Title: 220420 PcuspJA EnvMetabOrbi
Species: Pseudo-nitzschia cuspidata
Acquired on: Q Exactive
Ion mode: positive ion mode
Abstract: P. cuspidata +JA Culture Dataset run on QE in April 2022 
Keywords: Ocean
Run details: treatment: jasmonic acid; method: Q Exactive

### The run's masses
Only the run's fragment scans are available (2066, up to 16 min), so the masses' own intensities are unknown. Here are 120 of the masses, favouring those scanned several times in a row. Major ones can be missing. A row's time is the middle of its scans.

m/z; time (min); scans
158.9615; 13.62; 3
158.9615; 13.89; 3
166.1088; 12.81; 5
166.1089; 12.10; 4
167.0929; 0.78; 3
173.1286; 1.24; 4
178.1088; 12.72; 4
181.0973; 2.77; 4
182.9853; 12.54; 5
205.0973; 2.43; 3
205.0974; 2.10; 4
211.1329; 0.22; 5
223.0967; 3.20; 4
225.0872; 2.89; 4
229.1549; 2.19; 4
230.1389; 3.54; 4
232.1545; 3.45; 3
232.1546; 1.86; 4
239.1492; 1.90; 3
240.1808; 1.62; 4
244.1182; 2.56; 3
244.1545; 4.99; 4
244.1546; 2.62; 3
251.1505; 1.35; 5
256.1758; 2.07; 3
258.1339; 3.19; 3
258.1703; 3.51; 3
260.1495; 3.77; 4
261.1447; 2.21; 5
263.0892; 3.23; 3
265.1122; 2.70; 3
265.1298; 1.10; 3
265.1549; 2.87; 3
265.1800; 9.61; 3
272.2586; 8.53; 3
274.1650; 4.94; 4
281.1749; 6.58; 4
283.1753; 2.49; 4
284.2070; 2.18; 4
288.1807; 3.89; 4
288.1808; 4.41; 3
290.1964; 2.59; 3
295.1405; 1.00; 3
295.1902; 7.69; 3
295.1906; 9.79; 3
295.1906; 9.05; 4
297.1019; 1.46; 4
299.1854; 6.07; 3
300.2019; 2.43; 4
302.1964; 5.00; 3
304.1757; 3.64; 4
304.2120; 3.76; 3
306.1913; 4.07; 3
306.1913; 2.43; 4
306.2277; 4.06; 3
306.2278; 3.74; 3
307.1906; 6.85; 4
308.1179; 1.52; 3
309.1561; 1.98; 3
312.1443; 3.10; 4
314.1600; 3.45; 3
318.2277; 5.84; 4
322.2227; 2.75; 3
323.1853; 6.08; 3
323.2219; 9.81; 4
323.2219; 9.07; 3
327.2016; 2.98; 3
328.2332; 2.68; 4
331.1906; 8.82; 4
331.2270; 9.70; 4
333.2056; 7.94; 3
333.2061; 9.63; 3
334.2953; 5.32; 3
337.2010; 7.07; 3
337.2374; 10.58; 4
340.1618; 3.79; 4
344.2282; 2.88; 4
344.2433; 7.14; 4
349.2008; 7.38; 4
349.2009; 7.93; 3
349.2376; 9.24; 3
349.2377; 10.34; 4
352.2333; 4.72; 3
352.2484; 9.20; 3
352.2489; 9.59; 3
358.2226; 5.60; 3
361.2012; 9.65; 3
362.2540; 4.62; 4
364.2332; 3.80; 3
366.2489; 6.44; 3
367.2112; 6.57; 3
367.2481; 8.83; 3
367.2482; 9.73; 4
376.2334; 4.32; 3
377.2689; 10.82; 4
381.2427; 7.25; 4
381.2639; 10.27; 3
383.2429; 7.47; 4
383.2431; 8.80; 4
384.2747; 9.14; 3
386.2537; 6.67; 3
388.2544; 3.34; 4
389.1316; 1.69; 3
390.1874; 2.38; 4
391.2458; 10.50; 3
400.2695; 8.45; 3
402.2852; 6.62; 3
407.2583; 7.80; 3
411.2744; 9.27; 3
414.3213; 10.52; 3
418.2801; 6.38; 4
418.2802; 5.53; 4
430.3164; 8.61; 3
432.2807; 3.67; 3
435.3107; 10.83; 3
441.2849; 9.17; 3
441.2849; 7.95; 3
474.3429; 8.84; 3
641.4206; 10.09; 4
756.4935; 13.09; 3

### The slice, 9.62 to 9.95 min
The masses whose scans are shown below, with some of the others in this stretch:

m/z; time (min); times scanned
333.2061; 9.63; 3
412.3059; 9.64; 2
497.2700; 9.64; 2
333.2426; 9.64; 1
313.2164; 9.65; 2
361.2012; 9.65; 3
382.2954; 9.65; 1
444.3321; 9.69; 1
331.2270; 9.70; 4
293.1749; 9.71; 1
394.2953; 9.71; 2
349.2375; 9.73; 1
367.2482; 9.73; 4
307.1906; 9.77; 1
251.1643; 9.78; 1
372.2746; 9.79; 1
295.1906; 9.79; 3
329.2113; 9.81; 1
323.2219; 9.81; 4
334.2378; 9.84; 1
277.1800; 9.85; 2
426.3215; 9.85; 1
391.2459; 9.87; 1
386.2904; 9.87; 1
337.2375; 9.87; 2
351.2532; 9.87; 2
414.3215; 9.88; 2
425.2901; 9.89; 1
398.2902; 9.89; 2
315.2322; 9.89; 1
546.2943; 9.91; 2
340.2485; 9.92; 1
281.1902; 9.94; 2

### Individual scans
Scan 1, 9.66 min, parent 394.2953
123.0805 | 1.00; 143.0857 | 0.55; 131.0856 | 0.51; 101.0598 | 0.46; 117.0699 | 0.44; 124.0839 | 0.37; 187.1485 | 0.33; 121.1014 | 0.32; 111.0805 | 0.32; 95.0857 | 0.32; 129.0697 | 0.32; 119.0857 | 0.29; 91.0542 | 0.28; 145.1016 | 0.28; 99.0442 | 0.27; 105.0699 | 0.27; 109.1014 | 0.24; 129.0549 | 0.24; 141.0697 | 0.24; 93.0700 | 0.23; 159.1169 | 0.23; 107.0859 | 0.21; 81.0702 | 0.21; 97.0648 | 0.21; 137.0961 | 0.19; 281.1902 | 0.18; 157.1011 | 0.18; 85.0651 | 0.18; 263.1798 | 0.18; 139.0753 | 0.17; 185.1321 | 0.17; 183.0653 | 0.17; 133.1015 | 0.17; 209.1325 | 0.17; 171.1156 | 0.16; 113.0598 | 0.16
The ion is C23H40NO4+.
Assigned peaks:
- 81.0702 C6H9+
- 85.0651 C5H9O+
- 91.0542 C7H7+
- 93.0700 C7H9+
- 95.0857 C7H11+
- 97.0648 C6H9O+
- 99.0442 C5H7O2+
- 101.0598 C5H9O2+
- 105.0699 C8H9+
- 107.0859 C8H11+
- 109.1014 C8H13+
- 111.0805 C7H11O+
- 113.0598 C6H9O2+
- 117.0699 C9H9+
- 119.0857 C9H11+
- 129.0549 C6H9O3+
- 129.0697 C10H9+
- 131.0856 C10H11+
- 139.0753 C8H11O2+
- 141.0697 C11H9+
- 143.0857 C11H11+
- 145.1016 C11H13+
- 157.1011 C12H13+
- 183.0653 C9H11O4+
- 185.1321 C14H17+
- 187.1485 C14H19+
- 209.1325 C16H17+
- 263.1798 C20H23+
- 281.1902 C20H25O+

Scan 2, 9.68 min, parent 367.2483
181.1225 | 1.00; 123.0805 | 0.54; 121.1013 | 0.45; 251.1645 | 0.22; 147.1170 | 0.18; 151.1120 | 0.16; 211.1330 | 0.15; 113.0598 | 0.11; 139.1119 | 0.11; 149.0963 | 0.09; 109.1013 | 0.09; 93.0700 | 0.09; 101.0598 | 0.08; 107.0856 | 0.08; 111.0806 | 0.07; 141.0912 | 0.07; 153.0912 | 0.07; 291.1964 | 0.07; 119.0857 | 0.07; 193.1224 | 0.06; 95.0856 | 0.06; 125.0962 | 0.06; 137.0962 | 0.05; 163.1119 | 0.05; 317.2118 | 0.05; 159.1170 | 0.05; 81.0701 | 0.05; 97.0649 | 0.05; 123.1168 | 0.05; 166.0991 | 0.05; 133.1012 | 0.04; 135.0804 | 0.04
The ion is C21H35O5+.
Assigned peaks:
- 81.0701 C6H9+
- 93.0700 C7H9+
- 95.0856 C7H11+
- 97.0649 C6H9O+
- 101.0598 C5H9O2+
- 107.0856 C8H11+
- 109.1013 C8H13+
- 111.0806 C7H11O+
- 113.0598 C6H9O2+
- 119.0857 C9H11+
- 123.1168 C9H15+
- 125.0962 C8H13O+
- 135.0804 C9H11O+
- 139.1119 C9H15O+
- 141.0912 C8H13O2+
- 147.1170 C11H15+
- 149.0963 C10H13O+
- 151.1120 C10H15O+
- 153.0912 C9H13O2+
- 163.1119 C11H15O+
- 181.1225 C11H17O2+
- 193.1224 C12H17O2+
- 211.1330 C12H19O3+
- 251.1645 C15H23O3+
- 291.1964 C18H27O3+ loss of C3H8O2
- 317.2118 C20H29O3+

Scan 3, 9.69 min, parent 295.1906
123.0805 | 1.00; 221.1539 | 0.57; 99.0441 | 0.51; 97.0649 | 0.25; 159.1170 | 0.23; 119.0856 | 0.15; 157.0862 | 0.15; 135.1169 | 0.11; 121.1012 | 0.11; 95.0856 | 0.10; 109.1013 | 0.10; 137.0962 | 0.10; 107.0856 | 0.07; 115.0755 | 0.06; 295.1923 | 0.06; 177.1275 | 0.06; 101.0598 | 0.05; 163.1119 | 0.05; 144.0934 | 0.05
The ion is C17H27O4+.
Assigned peaks:
- 95.0856 C7H11+
- 97.0649 C6H9O+
- 99.0441 C5H7O2+
- 101.0598 C5H9O2+
- 107.0856 C8H11+
- 109.1013 C8H13+
- 115.0755 C6H11O2+
- 119.0856 C9H11+
- 135.1169 C10H15+
- 157.0862 C8H13O3+
- 163.1119 C11H15O+
- 177.1275 C12H17O+
- 221.1539 C14H21O2+ loss of C3H6O2
- 295.1923 C17H27O4+ (precursor)

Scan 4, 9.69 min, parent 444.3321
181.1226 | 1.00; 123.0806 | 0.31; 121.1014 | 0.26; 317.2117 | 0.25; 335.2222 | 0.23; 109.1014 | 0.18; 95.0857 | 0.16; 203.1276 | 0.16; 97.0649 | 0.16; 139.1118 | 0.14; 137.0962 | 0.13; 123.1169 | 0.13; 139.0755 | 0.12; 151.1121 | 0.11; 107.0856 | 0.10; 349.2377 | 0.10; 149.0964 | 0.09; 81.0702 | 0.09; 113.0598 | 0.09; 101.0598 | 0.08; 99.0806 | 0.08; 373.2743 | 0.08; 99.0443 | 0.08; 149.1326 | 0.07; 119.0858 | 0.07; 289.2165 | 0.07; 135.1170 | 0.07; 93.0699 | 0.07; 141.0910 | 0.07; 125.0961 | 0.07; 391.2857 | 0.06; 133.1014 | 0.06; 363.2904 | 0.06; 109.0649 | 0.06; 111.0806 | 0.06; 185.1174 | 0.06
Ion C24H46NO6+, likely [M+NH4]+ of C24H42O6; structure open.
Assigned peaks:
- 81.0702 C6H9+
- 93.0699 C7H9+
- 95.0857 C7H11+
- 97.0649 C6H9O+
- 99.0443 C5H7O2+
- 99.0806 C6H11O+
- 101.0598 C5H9O2+
- 107.0856 C8H11+
- 109.0649 C7H9O+
- 109.1014 C8H13+
- 111.0806 C7H11O+
- 113.0598 C6H9O2+
- 119.0858 C9H11+
- 123.1169 C9H15+
- 125.0961 C8H13O+
- 135.1170 C10H15+
- 139.0755 C8H11O2+
- 139.1118 C9H15O+
- 141.0910 C8H13O2+
- 149.0964 C10H13O+
- 149.1326 C11H17+
- 151.1121 C10H15O+
- 181.1226 C11H17O2+
- 185.1174 C10H17O3+
- 203.1276 C10H19O4+
- 349.2377 C21H33O4+
- 363.2904 C23H39O3+
- 373.2743 C24H37O3+
- 391.2857 C24H39O4+ loss of 2 H2O + NH3

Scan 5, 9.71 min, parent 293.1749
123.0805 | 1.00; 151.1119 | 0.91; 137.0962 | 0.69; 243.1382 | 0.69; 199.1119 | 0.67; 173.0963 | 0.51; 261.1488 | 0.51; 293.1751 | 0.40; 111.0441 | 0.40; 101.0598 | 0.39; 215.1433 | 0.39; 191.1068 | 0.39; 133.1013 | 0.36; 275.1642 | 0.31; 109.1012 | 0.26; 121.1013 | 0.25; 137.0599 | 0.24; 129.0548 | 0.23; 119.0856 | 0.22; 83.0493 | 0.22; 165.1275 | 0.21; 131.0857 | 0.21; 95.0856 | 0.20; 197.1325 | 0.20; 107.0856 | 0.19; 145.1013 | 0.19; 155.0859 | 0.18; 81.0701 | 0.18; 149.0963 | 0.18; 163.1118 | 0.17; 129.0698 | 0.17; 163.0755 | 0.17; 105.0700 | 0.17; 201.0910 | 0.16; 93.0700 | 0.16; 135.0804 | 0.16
The ion is C17H25O4+.
Assigned peaks:
- 81.0701 C6H9+
- 83.0493 C5H7O+
- 93.0700 C7H9+
- 95.0856 C7H11+
- 101.0598 C5H9O2+
- 105.0700 C8H9+
- 107.0856 C8H11+
- 109.1012 C8H13+
- 111.0441 C6H7O2+
- 119.0856 C9H11+
- 129.0548 C6H9O3+
- 129.0698 C10H9+
- 131.0857 C10H11+
- 135.0804 C9H11O+
- 137.0599 C8H9O2+
- 145.1013 C11H13+
- 149.0963 C10H13O+
- 151.1119 C10H15O+
- 155.0859 C12H11+
- 163.0755 C10H11O2+
- 163.1118 C11H15O+
- 165.1275 C11H17O+
- 173.0963 C12H13O+
- 191.1068 C12H15O2+
- 197.1325 C15H17+
- 199.1119 C14H15O+
- 215.1433 C15H19O+ loss of C2H6O3
- 243.1382 C16H19O2+
- 261.1488 C16H21O3+ loss of CH4O
- 275.1642 C17H23O3+ loss of H2O
- 293.1751 C17H25O4+ (precursor)

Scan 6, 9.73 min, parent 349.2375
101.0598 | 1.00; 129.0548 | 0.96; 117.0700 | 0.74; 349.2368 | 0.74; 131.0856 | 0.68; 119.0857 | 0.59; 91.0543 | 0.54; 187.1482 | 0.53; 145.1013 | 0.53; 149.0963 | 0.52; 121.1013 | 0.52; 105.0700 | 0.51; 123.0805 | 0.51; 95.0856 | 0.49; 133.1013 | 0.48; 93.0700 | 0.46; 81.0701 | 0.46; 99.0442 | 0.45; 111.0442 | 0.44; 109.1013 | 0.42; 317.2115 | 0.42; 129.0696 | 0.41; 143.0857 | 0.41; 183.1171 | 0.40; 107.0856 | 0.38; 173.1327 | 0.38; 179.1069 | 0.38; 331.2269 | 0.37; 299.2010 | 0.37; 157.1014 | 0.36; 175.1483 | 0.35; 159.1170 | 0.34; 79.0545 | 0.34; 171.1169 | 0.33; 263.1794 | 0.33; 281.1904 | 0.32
The ion is C21H33O4+.
Assigned peaks:
- 79.0545 C6H7+
- 81.0701 C6H9+
- 91.0543 C7H7+
- 93.0700 C7H9+
- 95.0856 C7H11+
- 99.0442 C5H7O2+
- 101.0598 C5H9O2+
- 105.0700 C8H9+
- 107.0856 C8H11+
- 109.1013 C8H13+
- 111.0442 C6H7O2+
- 117.0700 C9H9+
- 119.0857 C9H11+
- 129.0548 C6H9O3+
- 129.0696 C10H9+
- 131.0856 C10H11+
- 143.0857 C11H11+
- 145.1013 C11H13+
- 149.0963 C10H13O+
- 157.1014 C12H13+
- 171.1169 C13H15+
- 173.1327 C13H17+
- 175.1483 C13H19+
- 179.1069 C11H15O2+
- 183.1171 C14H15+
- 187.1482 C14H19+
- 263.1794 C20H23+
- 281.1904 C20H25O+
- 299.2010 C20H27O2+
- 317.2115 C20H29O3+ loss of CH4O
- 331.2269 C21H31O3+ loss of H2O
- 349.2368 C21H33O4+ (precursor)

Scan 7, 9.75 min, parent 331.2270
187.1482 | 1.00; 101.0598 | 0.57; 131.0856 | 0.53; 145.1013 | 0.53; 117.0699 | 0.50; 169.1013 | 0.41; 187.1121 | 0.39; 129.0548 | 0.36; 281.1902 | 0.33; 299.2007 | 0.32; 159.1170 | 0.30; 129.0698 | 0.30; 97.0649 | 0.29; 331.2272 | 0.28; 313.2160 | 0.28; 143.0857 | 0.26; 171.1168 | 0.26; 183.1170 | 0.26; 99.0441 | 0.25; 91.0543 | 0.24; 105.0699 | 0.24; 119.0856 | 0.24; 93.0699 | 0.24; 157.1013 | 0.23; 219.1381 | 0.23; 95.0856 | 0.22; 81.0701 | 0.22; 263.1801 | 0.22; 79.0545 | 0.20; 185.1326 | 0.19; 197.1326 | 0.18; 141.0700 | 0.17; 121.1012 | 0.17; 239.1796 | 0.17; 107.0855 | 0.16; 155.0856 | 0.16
The ion is C21H31O3+.
Assigned peaks:
- 79.0545 C6H7+
- 81.0701 C6H9+
- 91.0543 C7H7+
- 93.0699 C7H9+
- 95.0856 C7H11+
- 97.0649 C6H9O+
- 99.0441 C5H7O2+
- 101.0598 C5H9O2+
- 105.0699 C8H9+
- 107.0855 C8H11+
- 117.0699 C9H9+
- 119.0856 C9H11+
- 129.0548 C6H9O3+
- 129.0698 C10H9+
- 131.0856 C10H11+
- 141.0700 C11H9+
- 143.0857 C11H11+
- 145.1013 C11H13+
- 155.0856 C12H11+
- 157.1013 C12H13+
- 169.1013 C13H13+
- 171.1168 C13H15+
- 183.1170 C14H15+
- 185.1326 C14H17+
- 187.1121 C13H15O+
- 187.1482 C14H19+
- 197.1326 C15H17+
- 219.1381 C14H19O2+
- 239.1796 C18H23+ loss of C3H8O3
- 263.1801 C20H23+
- 281.1902 C20H25O+
- 299.2007 C20H27O2+ loss of CH4O
- 313.2160 C21H29O2+ loss of H2O
- 331.2272 C21H31O3+ (precursor)

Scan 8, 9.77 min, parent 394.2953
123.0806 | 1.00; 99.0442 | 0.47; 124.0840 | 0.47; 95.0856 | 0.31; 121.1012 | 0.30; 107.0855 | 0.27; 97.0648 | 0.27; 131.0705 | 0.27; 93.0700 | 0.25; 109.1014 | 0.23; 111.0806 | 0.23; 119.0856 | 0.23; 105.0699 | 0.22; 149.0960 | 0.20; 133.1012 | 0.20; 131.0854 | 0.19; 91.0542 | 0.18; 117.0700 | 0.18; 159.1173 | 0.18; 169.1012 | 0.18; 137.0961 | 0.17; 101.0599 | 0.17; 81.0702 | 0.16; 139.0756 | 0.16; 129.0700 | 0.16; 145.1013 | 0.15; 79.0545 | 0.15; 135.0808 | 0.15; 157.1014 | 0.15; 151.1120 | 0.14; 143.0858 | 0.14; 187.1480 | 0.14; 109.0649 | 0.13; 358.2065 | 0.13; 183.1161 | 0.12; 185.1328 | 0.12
The ion is C23H40NO4+.
Assigned peaks:
- 79.0545 C6H7+
- 81.0702 C6H9+
- 91.0542 C7H7+
- 93.0700 C7H9+
- 95.0856 C7H11+
- 97.0648 C6H9O+
- 99.0442 C5H7O2+
- 101.0599 C5H9O2+
- 105.0699 C8H9+
- 107.0855 C8H11+
- 109.0649 C7H9O+
- 109.1014 C8H13+
- 111.0806 C7H11O+
- 117.0700 C9H9+
- 119.0856 C9H11+
- 129.0700 C10H9+
- 131.0705 C6H11O3+
- 131.0854 C10H11+
- 135.0808 C9H11O+
- 139.0756 C8H11O2+
- 143.0858 C11H11+
- 145.1013 C11H13+
- 149.0960 C10H13O+
- 151.1120 C10H15O+
- 157.1014 C12H13+
- 169.1012 C13H13+
- 183.1161 C14H15+
- 185.1328 C14H17+
- 187.1480 C14H19+

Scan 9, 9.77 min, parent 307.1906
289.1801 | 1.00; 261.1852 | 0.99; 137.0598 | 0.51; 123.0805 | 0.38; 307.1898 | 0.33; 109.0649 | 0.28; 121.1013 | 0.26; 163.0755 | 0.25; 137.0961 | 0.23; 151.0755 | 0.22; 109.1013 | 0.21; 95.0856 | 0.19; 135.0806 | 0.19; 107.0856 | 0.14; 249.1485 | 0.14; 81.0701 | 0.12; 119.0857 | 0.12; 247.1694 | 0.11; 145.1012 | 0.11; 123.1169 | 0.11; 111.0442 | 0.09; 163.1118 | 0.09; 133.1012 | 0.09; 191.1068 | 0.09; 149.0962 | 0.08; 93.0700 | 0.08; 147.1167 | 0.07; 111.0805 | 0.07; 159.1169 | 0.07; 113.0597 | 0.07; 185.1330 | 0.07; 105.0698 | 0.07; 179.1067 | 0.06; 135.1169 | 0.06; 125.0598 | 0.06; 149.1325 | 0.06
The ion is C18H27O4+.
Assigned peaks:
- 81.0701 C6H9+
- 93.0700 C7H9+
- 95.0856 C7H11+
- 105.0698 C8H9+
- 107.0856 C8H11+
- 109.0649 C7H9O+
- 109.1013 C8H13+
- 111.0442 C6H7O2+
- 111.0805 C7H11O+
- 113.0597 C6H9O2+
- 119.0857 C9H11+
- 123.1169 C9H15+
- 125.0598 C7H9O2+
- 135.0806 C9H11O+
- 135.1169 C10H15+
- 137.0598 C8H9O2+
- 145.1012 C11H13+
- 147.1167 C11H15+
- 149.0962 C10H13O+
- 149.1325 C11H17+
- 151.0755 C9H11O2+
- 163.0755 C10H11O2+
- 163.1118 C11H15O+
- 179.1067 C11H15O2+
- 185.1330 C14H17+
- 191.1068 C12H15O2+
- 247.1694 C16H23O2+ loss of C2H4O2
- 249.1485 C15H21O3+ loss of C3H6O
- 261.1852 C17H25O2+ loss of CH2O2
- 289.1801 C18H25O3+ loss of H2O
- 307.1898 C18H27O4+ (precursor)

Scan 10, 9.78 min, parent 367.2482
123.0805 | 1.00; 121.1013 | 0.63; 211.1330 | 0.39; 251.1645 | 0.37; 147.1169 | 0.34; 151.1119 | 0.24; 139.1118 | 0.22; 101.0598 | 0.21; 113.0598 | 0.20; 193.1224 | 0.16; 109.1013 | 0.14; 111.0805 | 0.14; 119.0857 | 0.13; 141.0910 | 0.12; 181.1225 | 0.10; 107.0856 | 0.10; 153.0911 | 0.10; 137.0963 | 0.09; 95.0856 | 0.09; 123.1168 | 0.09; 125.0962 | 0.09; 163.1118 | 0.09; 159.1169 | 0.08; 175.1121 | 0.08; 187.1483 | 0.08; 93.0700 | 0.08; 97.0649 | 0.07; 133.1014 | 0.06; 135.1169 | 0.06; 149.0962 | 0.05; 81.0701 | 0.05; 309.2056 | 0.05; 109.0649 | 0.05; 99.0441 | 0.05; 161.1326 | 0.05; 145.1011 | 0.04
The ion is C21H35O5+.
Assigned peaks:
- 81.0701 C6H9+
- 93.0700 C7H9+
- 95.0856 C7H11+
- 97.0649 C6H9O+
- 99.0441 C5H7O2+
- 101.0598 C5H9O2+
- 107.0856 C8H11+
- 109.0649 C7H9O+
- 109.1013 C8H13+
- 111.0805 C7H11O+
- 113.0598 C6H9O2+
- 119.0857 C9H11+
- 123.1168 C9H15+
- 125.0962 C8H13O+
- 135.1169 C10H15+
- 139.1118 C9H15O+
- 141.0910 C8H13O2+
- 145.1011 C11H13+
- 147.1169 C11H15+
- 149.0962 C10H13O+
- 151.1119 C10H15O+
- 153.0911 C9H13O2+
- 161.1326 C12H17+
- 163.1118 C11H15O+
- 175.1121 C12H15O+
- 181.1225 C11H17O2+
- 187.1483 C14H19+
- 193.1224 C12H17O2+
- 211.1330 C12H19O3+
- 251.1645 C15H23O3+
- 309.2056 C18H29O4+ loss of C3H6O

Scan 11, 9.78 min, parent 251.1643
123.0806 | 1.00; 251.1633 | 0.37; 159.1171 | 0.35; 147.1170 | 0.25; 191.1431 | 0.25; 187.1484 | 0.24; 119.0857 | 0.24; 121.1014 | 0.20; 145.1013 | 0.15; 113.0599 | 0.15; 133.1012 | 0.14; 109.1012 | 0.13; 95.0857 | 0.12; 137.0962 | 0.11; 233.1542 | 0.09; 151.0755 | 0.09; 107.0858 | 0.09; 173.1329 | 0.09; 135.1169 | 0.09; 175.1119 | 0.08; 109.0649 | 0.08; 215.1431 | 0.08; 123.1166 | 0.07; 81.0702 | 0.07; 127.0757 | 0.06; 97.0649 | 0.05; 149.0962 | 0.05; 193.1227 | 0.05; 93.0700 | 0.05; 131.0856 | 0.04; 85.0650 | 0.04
The ion is C15H23O3+.
Assigned peaks:
- 81.0702 C6H9+
- 85.0650 C5H9O+
- 93.0700 C7H9+
- 95.0857 C7H11+
- 97.0649 C6H9O+
- 107.0858 C8H11+
- 109.0649 C7H9O+
- 109.1012 C8H13+
- 113.0599 C6H9O2+
- 119.0857 C9H11+
- 123.1166 C9H15+
- 127.0757 C7H11O2+
- 131.0856 C10H11+
- 135.1169 C10H15+
- 145.1013 C11H13+
- 147.1170 C11H15+
- 149.0962 C10H13O+
- 151.0755 C9H11O2+
- 173.1329 C13H17+ loss of C2H6O3
- 175.1119 C12H15O+ loss of C3H8O2
- 187.1484 C14H19+ loss of CH2O2 + H2O
- 191.1431 C13H19O+ loss of C2H4O2
- 193.1227 C12H17O2+ loss of C3H6O
- 215.1431 C15H19O+ loss of 2 H2O
- 233.1542 C15H21O2+ loss of H2O
- 251.1633 C15H23O3+ (precursor)

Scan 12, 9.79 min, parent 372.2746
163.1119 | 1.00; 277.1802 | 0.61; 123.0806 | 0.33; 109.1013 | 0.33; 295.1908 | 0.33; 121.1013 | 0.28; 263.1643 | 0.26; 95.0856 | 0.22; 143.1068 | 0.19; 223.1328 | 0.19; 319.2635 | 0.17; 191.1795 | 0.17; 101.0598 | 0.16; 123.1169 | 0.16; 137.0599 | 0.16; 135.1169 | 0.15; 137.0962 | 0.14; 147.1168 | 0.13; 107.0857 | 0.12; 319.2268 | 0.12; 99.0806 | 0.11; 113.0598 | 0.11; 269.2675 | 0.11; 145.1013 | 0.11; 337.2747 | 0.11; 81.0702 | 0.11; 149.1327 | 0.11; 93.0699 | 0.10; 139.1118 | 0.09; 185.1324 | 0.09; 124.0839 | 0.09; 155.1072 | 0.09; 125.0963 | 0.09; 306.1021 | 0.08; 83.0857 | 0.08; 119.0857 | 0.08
Ion C20H38NO5+, likely [M+NH4]+ of C20H34O5; structure open.
Candidates for C20H34O5 [M+NH4]+, with the chance of each:
- CCC1OC(=O)C(C)C(O)C(C)C(O)C(C)CCC(=O)C(C)=CC1C, p=0.07
- CCC1OC(=O)C(C)=CC(C)C(O)C(C)CCC(=O)C(C)C(O)C1C, p=0.04
- other, p=0.89
Assigned peaks:
- 81.0702 C6H9+
- 83.0857 C6H11+
- 93.0699 C7H9+
- 95.0856 C7H11+
- 99.0806 C6H11O+
- 101.0598 C5H9O2+
- 107.0857 C8H11+
- 109.1013 C8H13+
- 113.0598 C6H9O2+
- 119.0857 C9H11+
- 123.1169 C9H15+
- 125.0963 C8H13O+
- 135.1169 C10H15+
- 137.0599 C8H9O2+
- 139.1118 C9H15O+
- 143.1068 C8H15O2+
- 145.1013 C11H13+
- 147.1168 C11H15+
- 149.1327 C11H17+
- 155.1072 C9H15O2+
- 163.1119 C11H15O+
- 185.1324 C14H17+
- 191.1795 C14H23+
- 277.1802 C17H25O3+
- 295.1908 C17H27O4+
- 319.2268 C20H31O3+ loss of 2 H2O + NH3

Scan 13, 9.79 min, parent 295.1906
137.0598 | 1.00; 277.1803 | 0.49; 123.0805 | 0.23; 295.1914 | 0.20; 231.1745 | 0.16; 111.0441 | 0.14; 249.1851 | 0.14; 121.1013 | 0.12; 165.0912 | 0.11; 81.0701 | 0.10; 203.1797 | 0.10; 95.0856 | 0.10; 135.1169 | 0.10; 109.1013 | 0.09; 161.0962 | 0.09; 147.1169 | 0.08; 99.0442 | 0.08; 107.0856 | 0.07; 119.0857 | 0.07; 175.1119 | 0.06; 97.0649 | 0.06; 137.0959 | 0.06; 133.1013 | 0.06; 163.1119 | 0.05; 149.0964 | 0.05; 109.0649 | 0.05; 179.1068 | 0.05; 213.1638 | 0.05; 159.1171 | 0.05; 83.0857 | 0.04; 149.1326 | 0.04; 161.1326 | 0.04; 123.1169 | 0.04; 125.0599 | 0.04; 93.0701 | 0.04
The ion is C17H27O4+.
Assigned peaks:
- 81.0701 C6H9+
- 83.0857 C6H11+
- 93.0701 C7H9+
- 95.0856 C7H11+
- 97.0649 C6H9O+
- 99.0442 C5H7O2+
- 107.0856 C8H11+
- 109.0649 C7H9O+
- 109.1013 C8H13+
- 111.0441 C6H7O2+
- 119.0857 C9H11+
- 123.1169 C9H15+
- 125.0599 C7H9O2+
- 135.1169 C10H15+
- 137.0598 C8H9O2+
- 147.1169 C11H15+
- 149.0964 C10H13O+
- 149.1326 C11H17+
- 161.0962 C11H13O+
- 161.1326 C12H17+
- 163.1119 C11H15O+
- 165.0912 C10H13O2+
- 175.1119 C12H15O+
- 179.1068 C11H15O2+
- 203.1797 C15H23+ loss of C2H4O4
- 213.1638 C16H21+
- 231.1745 C16H23O+ loss of CH2O2 + H2O
- 249.1851 C16H25O2+ loss of CH2O2
- 277.1803 C17H25O3+ loss of H2O
- 295.1914 C17H27O4+ (precursor)

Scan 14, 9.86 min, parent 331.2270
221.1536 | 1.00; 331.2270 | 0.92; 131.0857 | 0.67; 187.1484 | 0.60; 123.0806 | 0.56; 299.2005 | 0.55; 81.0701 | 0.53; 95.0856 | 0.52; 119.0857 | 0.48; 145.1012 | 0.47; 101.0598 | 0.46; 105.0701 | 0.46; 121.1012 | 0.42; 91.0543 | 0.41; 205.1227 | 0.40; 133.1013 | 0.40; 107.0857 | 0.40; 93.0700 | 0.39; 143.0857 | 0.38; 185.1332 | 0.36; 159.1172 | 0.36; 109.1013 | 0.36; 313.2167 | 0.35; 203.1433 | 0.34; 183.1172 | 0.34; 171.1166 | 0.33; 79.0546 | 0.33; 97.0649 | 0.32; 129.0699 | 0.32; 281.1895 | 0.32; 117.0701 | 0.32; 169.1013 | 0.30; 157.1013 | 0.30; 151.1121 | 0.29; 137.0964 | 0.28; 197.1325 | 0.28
The ion is C21H31O3+.
Assigned peaks:
- 79.0546 C6H7+
- 81.0701 C6H9+
- 91.0543 C7H7+
- 93.0700 C7H9+
- 95.0856 C7H11+
- 97.0649 C6H9O+
- 101.0598 C5H9O2+
- 105.0701 C8H9+
- 107.0857 C8H11+
- 109.1013 C8H13+
- 117.0701 C9H9+
- 119.0857 C9H11+
- 129.0699 C10H9+
- 131.0857 C10H11+
- 143.0857 C11H11+
- 145.1012 C11H13+
- 151.1121 C10H15O+
- 157.1013 C12H13+
- 169.1013 C13H13+
- 171.1166 C13H15+
- 183.1172 C14H15+
- 185.1332 C14H17+
- 187.1484 C14H19+
- 197.1325 C15H17+
- 203.1433 C14H19O+
- 205.1227 C13H17O2+
- 221.1536 C14H21O2+
- 281.1895 C20H25O+
- 299.2005 C20H27O2+ loss of CH4O
- 313.2167 C21H29O2+ loss of H2O
- 331.2270 C21H31O3+ (precursor)

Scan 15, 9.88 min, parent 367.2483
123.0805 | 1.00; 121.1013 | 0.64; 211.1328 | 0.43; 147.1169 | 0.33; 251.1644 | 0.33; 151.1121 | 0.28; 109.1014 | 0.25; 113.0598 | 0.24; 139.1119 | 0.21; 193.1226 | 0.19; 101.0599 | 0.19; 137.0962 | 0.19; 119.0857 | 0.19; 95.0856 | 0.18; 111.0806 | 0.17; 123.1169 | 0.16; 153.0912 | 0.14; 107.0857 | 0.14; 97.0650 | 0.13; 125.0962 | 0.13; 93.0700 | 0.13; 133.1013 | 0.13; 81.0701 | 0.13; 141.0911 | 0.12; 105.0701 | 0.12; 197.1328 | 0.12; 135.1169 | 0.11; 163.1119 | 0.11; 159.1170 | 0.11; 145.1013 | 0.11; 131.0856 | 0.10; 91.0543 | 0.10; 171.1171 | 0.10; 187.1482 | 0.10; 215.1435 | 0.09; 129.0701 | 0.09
The ion is C21H35O5+.
Assigned peaks:
- 81.0701 C6H9+
- 91.0543 C7H7+
- 93.0700 C7H9+
- 95.0856 C7H11+
- 97.0650 C6H9O+
- 101.0599 C5H9O2+
- 105.0701 C8H9+
- 107.0857 C8H11+
- 109.1014 C8H13+
- 111.0806 C7H11O+
- 113.0598 C6H9O2+
- 119.0857 C9H11+
- 123.1169 C9H15+
- 125.0962 C8H13O+
- 129.0701 C10H9+
- 131.0856 C10H11+
- 135.1169 C10H15+
- 139.1119 C9H15O+
- 141.0911 C8H13O2+
- 145.1013 C11H13+
- 147.1169 C11H15+
- 151.1121 C10H15O+
- 153.0912 C9H13O2+
- 163.1119 C11H15O+
- 171.1171 C13H15+
- 187.1482 C14H19+
- 193.1226 C12H17O2+
- 197.1328 C15H17+
- 211.1328 C12H19O3+
- 251.1644 C15H23O3+

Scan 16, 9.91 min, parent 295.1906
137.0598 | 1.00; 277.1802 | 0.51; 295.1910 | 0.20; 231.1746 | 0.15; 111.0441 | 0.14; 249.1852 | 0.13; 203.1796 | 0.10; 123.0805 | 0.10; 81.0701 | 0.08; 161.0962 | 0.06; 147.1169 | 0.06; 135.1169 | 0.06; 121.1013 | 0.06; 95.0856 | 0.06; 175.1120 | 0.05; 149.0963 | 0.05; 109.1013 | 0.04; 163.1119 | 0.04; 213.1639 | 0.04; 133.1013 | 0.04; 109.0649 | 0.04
The ion is C17H27O4+.
Assigned peaks:
- 81.0701 C6H9+
- 95.0856 C7H11+
- 109.0649 C7H9O+
- 109.1013 C8H13+
- 111.0441 C6H7O2+
- 135.1169 C10H15+
- 137.0598 C8H9O2+
- 147.1169 C11H15+
- 149.0963 C10H13O+
- 161.0962 C11H13O+
- 163.1119 C11H15O+
- 175.1120 C12H15O+
- 203.1796 C15H23+ loss of C2H4O4
- 213.1639 C16H21+
- 231.1746 C16H23O+ loss of CH2O2 + H2O
- 249.1852 C16H25O2+ loss of CH2O2
- 277.1802 C17H25O3+ loss of H2O
- 295.1910 C17H27O4+ (precursor)

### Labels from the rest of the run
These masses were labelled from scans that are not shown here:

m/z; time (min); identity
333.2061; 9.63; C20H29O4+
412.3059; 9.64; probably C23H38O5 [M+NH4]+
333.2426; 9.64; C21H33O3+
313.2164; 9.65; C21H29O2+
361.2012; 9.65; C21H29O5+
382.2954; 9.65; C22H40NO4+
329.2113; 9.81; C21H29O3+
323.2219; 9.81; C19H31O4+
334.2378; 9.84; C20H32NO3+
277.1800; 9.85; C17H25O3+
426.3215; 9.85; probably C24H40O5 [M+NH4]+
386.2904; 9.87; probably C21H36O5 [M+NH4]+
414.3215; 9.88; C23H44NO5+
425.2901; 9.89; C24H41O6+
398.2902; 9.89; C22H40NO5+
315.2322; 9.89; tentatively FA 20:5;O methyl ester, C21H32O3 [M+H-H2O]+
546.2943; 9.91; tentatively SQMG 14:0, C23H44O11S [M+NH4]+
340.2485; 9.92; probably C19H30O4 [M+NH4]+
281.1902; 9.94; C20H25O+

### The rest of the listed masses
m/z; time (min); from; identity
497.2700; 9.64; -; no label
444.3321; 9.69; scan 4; probably C24H42O6 [M+NH4]+
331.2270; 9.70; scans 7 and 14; C21H31O3+
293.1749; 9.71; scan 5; C17H25O4+
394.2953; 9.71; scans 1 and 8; C23H40NO4+
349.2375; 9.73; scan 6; C21H33O4+
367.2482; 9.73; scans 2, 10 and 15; C21H35O5+
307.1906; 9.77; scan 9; C18H27O4+
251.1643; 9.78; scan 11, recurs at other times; C15H23O3+ (perhaps background, or a peak's tail)
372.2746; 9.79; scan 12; probably C20H34O5 [M+NH4]+
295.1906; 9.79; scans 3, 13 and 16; C17H27O4+
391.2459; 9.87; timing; probably [M+Na]+ of the molecule that gives 386.2904 (C21H36O5)
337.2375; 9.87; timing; probably [M+H-H2O]+ of the molecule that gives 372.2746 (C20H34O5)
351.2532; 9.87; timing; probably [M+H-H2O]+ of the molecule that gives 386.2904 (C21H36O5)

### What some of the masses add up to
- At 9.79 min, 2 masses probably come from one molecule, C20H34O5: 372.2746 [M+NH4]+ and 337.2375 [M+H-H2O]+.
- At 9.87 min, 3 masses probably come from one molecule, C21H36O5: 386.2904 [M+NH4]+, 391.2459 [M+Na]+ and 351.2532 [M+H-H2O]+.